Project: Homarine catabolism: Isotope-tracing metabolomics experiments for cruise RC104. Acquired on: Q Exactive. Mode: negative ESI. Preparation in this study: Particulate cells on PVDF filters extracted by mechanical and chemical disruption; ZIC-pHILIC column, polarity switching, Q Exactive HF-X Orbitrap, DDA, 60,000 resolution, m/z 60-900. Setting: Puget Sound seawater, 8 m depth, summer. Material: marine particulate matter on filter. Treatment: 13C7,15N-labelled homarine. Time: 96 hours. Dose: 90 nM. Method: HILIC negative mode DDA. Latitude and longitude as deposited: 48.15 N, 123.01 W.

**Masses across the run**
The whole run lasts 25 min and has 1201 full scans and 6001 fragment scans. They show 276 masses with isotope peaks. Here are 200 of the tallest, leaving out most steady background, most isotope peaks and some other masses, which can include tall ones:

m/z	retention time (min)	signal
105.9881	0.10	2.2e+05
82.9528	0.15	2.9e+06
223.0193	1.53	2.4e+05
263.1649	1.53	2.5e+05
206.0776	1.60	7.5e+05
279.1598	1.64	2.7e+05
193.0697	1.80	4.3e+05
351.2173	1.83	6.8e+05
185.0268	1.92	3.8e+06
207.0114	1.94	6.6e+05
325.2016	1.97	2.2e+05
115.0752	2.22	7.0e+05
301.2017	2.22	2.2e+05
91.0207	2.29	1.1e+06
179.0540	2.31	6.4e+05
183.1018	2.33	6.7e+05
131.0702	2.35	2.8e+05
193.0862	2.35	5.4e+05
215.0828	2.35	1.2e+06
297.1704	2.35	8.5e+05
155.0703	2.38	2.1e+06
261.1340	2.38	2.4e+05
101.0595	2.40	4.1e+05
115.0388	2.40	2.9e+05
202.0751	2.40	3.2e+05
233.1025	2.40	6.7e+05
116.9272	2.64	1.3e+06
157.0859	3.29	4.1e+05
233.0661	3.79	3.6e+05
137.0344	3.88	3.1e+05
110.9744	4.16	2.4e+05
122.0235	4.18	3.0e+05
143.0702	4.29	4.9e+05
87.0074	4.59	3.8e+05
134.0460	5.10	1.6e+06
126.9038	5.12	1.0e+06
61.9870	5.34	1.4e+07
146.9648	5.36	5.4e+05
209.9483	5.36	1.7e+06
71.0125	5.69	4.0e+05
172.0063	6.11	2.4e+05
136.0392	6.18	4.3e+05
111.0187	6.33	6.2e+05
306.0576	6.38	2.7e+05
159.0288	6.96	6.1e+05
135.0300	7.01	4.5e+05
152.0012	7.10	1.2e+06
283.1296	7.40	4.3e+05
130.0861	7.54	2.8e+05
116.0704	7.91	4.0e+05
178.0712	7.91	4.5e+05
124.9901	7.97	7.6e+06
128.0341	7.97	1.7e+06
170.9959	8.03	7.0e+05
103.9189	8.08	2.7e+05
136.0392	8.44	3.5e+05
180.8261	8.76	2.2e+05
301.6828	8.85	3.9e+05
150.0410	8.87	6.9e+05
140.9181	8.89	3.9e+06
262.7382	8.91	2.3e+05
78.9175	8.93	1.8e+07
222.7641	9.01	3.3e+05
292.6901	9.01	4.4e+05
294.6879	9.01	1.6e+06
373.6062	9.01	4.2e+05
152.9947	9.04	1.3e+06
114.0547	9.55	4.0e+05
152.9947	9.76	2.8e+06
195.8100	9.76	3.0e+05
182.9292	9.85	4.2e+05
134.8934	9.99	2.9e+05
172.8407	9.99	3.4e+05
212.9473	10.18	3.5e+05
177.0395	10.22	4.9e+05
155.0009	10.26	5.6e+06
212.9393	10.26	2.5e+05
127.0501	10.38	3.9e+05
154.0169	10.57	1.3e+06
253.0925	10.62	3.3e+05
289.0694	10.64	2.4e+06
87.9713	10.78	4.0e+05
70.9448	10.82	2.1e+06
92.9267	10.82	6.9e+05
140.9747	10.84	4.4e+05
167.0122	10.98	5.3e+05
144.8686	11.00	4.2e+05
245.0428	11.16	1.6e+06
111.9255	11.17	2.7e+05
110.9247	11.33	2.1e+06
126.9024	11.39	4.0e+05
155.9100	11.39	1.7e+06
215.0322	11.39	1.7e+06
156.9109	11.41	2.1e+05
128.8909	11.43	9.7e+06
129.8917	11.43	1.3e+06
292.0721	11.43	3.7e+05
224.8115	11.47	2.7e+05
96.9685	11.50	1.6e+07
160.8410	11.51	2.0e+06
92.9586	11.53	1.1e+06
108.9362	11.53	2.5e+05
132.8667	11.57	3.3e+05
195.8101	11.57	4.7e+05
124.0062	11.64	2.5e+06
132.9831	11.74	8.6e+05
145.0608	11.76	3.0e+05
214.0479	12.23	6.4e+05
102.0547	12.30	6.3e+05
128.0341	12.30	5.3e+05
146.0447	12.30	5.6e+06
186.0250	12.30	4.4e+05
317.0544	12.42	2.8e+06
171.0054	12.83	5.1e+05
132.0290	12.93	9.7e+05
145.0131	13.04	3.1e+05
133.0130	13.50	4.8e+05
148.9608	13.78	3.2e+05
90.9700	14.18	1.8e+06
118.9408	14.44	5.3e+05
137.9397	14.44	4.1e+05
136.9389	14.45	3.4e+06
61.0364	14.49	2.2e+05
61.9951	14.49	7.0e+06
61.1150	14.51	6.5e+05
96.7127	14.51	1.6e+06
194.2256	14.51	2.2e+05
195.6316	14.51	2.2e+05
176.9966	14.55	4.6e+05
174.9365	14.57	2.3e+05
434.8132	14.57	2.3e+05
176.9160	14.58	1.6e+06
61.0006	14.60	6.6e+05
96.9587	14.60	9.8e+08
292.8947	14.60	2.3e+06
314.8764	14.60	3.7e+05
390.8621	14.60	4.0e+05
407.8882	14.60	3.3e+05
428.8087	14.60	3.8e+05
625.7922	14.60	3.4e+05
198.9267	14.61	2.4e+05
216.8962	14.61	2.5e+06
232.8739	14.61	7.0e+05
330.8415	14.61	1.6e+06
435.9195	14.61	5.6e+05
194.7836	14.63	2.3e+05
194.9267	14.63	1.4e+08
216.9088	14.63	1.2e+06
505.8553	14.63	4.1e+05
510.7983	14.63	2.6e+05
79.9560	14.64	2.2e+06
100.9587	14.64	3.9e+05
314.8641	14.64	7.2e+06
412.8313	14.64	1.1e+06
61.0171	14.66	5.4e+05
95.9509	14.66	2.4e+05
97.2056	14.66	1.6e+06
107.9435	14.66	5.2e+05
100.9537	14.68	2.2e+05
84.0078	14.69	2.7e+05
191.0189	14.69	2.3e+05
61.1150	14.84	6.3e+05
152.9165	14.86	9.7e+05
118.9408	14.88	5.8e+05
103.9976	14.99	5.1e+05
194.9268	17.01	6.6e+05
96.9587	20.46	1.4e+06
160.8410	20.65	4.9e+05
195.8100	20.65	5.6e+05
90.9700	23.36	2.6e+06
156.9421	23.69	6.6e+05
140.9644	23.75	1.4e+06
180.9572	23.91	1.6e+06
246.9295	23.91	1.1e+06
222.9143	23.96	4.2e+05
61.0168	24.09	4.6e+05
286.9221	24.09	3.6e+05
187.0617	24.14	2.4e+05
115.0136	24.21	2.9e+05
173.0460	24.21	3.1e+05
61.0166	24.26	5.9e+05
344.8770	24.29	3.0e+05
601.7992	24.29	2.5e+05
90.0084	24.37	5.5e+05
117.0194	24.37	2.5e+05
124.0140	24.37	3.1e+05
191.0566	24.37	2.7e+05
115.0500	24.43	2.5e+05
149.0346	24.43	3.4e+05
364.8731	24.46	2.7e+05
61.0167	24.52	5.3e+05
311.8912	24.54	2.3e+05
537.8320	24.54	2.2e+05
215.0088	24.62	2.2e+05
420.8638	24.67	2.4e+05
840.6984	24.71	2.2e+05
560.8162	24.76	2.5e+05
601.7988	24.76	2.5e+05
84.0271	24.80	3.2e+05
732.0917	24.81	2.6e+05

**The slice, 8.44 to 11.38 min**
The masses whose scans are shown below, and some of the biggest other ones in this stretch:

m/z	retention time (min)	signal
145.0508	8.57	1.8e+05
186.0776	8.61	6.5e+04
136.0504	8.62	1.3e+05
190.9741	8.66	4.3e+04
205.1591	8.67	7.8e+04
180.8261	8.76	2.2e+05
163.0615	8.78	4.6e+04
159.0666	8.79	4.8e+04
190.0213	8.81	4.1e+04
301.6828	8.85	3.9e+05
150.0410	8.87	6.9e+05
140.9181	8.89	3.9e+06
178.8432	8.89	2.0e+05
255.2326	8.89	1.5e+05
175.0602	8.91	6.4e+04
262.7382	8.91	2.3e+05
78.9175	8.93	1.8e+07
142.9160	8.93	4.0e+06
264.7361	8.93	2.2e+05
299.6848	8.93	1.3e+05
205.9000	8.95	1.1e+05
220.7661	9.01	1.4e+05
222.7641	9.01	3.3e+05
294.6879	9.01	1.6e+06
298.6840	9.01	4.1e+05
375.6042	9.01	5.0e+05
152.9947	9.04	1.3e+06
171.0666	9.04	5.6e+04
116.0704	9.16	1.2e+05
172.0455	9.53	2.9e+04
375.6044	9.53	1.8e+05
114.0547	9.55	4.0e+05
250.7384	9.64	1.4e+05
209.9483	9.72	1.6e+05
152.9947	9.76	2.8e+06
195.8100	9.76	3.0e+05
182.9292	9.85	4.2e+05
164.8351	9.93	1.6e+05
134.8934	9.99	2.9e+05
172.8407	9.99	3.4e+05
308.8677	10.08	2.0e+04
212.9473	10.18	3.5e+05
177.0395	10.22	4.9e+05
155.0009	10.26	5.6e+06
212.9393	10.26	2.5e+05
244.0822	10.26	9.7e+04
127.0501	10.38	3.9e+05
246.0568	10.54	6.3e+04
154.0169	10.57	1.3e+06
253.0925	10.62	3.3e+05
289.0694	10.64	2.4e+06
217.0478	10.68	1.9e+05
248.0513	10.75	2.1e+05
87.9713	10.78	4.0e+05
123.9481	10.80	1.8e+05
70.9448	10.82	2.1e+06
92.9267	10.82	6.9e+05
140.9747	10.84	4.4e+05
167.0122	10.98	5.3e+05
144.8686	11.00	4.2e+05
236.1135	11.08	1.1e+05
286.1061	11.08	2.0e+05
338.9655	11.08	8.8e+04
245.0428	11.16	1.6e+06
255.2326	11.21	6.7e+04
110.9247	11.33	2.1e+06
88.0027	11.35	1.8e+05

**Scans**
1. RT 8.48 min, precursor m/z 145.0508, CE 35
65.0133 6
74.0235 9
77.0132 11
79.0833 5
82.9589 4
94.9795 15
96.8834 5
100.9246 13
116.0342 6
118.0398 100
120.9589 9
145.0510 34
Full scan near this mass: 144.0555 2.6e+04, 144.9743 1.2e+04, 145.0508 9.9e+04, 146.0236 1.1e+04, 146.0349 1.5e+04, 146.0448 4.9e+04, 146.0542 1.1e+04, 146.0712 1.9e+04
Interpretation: The ion is C7H5N4-. A better scan would help confirm this.

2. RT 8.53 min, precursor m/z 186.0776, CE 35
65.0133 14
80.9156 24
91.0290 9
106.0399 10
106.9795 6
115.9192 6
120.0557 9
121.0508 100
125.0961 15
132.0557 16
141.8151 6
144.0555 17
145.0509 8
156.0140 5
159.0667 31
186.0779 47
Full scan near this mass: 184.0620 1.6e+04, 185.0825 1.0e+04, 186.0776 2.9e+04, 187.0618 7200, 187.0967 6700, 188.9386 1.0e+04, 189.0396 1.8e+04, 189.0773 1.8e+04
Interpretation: Ion formula probably C9H8N5-. A better scan would help confirm this.

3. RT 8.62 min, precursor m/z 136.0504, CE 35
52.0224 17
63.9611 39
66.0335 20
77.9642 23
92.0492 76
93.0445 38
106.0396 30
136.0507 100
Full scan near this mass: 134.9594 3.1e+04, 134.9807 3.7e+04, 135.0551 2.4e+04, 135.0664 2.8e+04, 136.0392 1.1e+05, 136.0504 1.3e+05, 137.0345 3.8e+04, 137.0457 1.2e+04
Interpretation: Ion formula probably C6H6N3O-. A better scan would help confirm this.

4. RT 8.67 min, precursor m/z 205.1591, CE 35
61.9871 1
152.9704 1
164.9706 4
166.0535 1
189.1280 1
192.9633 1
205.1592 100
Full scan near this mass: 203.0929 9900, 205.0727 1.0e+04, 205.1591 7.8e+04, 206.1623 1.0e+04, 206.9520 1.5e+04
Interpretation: Ion formula probably C14H21O-. A better scan would help confirm this.

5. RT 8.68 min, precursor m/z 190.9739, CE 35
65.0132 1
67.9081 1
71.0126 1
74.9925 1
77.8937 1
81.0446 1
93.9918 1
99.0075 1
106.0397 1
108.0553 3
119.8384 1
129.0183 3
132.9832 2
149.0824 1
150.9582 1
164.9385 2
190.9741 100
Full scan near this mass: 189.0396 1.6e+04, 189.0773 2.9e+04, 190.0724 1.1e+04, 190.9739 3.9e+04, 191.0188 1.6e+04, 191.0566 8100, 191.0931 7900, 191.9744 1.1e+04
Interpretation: Likely inorganic or metal-containing ion. A better scan would help confirm this. (p = 0.78)

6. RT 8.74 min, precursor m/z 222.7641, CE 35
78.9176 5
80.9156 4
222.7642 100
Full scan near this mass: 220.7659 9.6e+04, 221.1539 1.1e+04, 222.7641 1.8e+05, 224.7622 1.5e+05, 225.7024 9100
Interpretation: Likely inorganic or metal-containing ion. (p = 0.80)

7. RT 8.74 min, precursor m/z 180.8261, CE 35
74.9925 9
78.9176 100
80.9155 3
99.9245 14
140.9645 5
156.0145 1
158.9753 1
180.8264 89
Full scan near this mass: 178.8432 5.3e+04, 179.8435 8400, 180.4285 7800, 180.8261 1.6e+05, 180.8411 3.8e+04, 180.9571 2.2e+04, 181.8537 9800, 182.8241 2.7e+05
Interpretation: Likely inorganic or metal-containing ion. (p = 0.80)

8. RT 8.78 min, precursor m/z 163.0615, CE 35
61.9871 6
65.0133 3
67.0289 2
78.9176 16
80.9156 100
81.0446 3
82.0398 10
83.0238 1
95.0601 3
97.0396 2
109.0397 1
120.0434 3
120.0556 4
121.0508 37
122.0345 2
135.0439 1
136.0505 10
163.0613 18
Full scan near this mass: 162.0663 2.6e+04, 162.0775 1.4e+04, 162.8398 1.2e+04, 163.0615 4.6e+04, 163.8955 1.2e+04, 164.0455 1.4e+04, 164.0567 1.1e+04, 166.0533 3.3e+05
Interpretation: Ion formula probably C7H7N4O-. This spectrum alone may not be enough to confirm it. Some main peaks are unassigned, so the spectrum may be mixed.

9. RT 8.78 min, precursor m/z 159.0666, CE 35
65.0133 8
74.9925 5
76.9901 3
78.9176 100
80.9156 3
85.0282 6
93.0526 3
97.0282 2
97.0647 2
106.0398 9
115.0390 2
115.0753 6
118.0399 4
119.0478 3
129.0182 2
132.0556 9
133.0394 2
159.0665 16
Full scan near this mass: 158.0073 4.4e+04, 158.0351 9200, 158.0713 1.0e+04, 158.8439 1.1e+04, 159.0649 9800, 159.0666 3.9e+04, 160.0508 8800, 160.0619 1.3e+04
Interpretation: Ion formula probably C8H7N4-. A better scan would help confirm this. Some main peaks are unassigned, so the spectrum may be mixed.

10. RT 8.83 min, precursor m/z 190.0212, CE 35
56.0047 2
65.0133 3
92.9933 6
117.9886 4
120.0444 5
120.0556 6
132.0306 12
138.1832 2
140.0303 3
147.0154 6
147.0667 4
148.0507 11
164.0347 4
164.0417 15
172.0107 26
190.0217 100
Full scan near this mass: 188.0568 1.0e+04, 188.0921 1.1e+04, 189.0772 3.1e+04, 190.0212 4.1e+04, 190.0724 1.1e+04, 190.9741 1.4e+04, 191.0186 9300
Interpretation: Precursor loses H2O to 172.0107, HNCO to 147.0154.

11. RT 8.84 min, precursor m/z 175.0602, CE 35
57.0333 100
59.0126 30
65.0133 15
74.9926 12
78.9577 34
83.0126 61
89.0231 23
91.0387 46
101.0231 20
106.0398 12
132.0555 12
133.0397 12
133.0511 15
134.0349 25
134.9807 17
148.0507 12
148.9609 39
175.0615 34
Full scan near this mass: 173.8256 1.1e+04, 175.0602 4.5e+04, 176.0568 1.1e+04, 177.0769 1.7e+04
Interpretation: Precursor loses HCN to 148.0507, C2H2O to 133.0511, HNCO to 132.0555.

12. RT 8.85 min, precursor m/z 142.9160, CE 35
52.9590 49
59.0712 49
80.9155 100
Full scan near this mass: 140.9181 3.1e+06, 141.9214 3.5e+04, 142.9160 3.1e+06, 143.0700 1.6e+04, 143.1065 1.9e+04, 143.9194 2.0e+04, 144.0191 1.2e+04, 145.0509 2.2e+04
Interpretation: Likely inorganic or metal-containing ion. A better scan would help confirm this. (p = 0.74)

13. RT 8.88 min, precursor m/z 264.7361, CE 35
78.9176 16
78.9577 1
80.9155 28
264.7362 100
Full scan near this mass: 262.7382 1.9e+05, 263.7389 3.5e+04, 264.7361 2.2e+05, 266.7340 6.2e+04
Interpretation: Likely inorganic or metal-containing ion. (p = 0.80)

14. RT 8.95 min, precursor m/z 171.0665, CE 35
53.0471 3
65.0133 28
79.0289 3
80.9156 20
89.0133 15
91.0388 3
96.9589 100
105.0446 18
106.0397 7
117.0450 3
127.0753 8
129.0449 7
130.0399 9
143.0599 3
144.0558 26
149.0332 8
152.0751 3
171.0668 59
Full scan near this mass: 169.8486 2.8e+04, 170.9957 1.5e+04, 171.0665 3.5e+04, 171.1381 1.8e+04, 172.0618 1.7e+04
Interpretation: Ion formula probably C9H7N4-. This spectrum alone may not be enough to confirm it.

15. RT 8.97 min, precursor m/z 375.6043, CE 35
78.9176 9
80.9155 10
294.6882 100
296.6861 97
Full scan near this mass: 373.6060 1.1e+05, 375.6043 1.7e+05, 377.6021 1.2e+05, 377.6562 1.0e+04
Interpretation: Likely inorganic or metal-containing ion. (p = 0.80)

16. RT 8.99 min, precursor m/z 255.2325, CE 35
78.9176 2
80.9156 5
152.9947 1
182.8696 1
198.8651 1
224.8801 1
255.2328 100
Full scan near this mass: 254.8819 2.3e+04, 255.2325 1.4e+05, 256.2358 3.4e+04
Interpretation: Ion formula probably C16H31O2-.

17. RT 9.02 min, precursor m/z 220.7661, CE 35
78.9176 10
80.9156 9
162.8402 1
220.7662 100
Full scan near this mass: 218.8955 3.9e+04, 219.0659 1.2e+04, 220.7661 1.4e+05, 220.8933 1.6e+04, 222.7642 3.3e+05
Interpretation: Likely inorganic or metal-containing ion. (p = 0.80)

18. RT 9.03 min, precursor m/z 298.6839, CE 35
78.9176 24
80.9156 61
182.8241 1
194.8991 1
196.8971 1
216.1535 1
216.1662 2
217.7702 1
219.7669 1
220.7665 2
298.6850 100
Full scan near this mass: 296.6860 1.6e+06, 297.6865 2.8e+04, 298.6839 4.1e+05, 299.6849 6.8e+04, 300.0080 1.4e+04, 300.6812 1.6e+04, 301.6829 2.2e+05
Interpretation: Likely inorganic or metal-containing ion. (p = 0.80)

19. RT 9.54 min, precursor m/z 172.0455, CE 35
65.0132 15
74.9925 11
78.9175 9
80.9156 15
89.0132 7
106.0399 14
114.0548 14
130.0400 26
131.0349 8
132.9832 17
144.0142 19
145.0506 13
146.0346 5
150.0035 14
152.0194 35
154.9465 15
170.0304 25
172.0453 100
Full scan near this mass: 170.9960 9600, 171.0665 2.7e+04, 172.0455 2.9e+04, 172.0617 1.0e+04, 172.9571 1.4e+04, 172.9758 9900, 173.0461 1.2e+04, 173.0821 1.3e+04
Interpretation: Precursor loses C2H4 to 144.0142.

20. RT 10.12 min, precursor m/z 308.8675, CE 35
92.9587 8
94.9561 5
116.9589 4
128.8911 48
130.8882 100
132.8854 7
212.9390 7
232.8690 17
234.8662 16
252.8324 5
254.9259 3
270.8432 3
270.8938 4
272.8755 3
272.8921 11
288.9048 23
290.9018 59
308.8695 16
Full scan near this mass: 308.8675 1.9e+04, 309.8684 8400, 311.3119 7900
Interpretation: Likely inorganic or metal-containing ion. (p = 0.65)

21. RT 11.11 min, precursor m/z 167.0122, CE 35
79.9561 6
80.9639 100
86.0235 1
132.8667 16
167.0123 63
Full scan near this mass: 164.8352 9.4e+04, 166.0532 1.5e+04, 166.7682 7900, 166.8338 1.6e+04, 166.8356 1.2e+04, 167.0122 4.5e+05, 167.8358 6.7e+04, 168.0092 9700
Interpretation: Likely inorganic or metal-containing ion. (p = 0.80)

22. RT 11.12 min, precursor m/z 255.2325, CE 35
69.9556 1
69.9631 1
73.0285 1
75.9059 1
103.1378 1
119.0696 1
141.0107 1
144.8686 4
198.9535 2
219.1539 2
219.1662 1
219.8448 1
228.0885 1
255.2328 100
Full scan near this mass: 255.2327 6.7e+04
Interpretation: Ion formula probably C16H31O2-. A better scan would help confirm this.

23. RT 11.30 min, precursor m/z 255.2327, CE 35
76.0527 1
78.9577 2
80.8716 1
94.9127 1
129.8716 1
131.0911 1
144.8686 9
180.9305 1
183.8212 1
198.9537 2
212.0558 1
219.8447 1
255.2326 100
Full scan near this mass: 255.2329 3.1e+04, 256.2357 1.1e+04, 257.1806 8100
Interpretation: Ion formula probably C16H31O2-.

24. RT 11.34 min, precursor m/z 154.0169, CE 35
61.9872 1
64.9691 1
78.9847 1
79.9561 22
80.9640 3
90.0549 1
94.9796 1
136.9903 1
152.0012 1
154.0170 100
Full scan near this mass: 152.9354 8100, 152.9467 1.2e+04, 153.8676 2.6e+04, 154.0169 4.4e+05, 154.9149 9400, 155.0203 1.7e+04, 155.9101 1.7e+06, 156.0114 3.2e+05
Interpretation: Likely inorganic or metal-containing ion. (p = 0.80)

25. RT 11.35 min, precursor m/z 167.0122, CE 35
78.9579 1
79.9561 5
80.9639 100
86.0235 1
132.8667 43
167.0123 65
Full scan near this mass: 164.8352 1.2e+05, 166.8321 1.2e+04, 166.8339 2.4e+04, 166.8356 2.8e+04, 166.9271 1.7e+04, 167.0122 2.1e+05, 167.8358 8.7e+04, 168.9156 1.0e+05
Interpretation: Likely inorganic or metal-containing ion. (p = 0.80)

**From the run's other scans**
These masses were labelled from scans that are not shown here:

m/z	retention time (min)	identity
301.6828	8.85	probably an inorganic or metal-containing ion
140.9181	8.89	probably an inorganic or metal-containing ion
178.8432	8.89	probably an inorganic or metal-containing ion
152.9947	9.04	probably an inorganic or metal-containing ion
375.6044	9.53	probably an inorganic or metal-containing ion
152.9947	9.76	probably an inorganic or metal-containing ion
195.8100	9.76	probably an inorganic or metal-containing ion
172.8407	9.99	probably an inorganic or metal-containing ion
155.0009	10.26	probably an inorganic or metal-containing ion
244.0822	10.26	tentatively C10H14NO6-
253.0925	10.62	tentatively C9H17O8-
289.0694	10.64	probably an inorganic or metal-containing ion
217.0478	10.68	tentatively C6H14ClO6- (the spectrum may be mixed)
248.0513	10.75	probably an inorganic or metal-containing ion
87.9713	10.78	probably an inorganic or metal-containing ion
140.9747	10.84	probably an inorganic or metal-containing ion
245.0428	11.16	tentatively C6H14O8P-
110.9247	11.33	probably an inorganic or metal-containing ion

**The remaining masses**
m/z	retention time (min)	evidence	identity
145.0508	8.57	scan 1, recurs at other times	probably C7H5N4- (perhaps background, or a peak's tail)
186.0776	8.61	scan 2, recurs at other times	tentatively C9H8N5- (perhaps background, or a peak's tail)
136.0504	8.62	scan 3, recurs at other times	tentatively C6H6N3O- (perhaps background, or a peak's tail)
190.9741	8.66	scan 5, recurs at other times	probably an inorganic or metal-containing ion (perhaps background, or a peak's tail)
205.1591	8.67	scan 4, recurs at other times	tentatively C14H21O- (perhaps background, or a peak's tail)
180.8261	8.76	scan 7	probably an inorganic or metal-containing ion
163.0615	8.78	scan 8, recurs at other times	tentatively C7H7N4O- (the spectrum may be mixed) (perhaps background, or a peak's tail)
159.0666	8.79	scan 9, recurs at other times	tentatively C8H7N4- (the spectrum may be mixed) (perhaps background, or a peak's tail)
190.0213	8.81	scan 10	no label
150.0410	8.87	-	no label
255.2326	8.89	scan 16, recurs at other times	tentatively C16H31O2- (perhaps background, or a peak's tail)
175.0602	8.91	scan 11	no label
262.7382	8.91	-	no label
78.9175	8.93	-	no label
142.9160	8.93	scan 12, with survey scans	probably an isotope peak of 140.9181
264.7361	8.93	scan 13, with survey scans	probably an isotope peak of 262.7382
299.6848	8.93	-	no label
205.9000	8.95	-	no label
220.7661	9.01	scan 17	probably an inorganic or metal-containing ion
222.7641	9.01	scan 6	probably an inorganic or metal-containing ion
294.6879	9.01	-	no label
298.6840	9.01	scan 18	probably an inorganic or metal-containing ion
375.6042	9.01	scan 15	probably an inorganic or metal-containing ion
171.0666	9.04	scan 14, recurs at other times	tentatively C9H7N4- (perhaps background, or a peak's tail)
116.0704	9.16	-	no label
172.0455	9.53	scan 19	no label
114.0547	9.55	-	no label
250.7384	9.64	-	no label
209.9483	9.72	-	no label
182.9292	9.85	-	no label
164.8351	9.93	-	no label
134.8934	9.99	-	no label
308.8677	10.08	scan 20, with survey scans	probably an isotope peak of 306.8704
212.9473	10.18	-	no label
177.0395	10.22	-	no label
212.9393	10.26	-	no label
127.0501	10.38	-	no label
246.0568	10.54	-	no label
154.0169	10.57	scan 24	probably an inorganic or metal-containing ion
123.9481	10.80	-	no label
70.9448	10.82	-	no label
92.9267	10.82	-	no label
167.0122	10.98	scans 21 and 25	probably an inorganic or metal-containing ion
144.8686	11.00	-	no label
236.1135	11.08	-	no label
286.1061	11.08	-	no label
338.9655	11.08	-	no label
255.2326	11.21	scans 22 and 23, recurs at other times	tentatively C16H31O2- (perhaps background, or a peak's tail)
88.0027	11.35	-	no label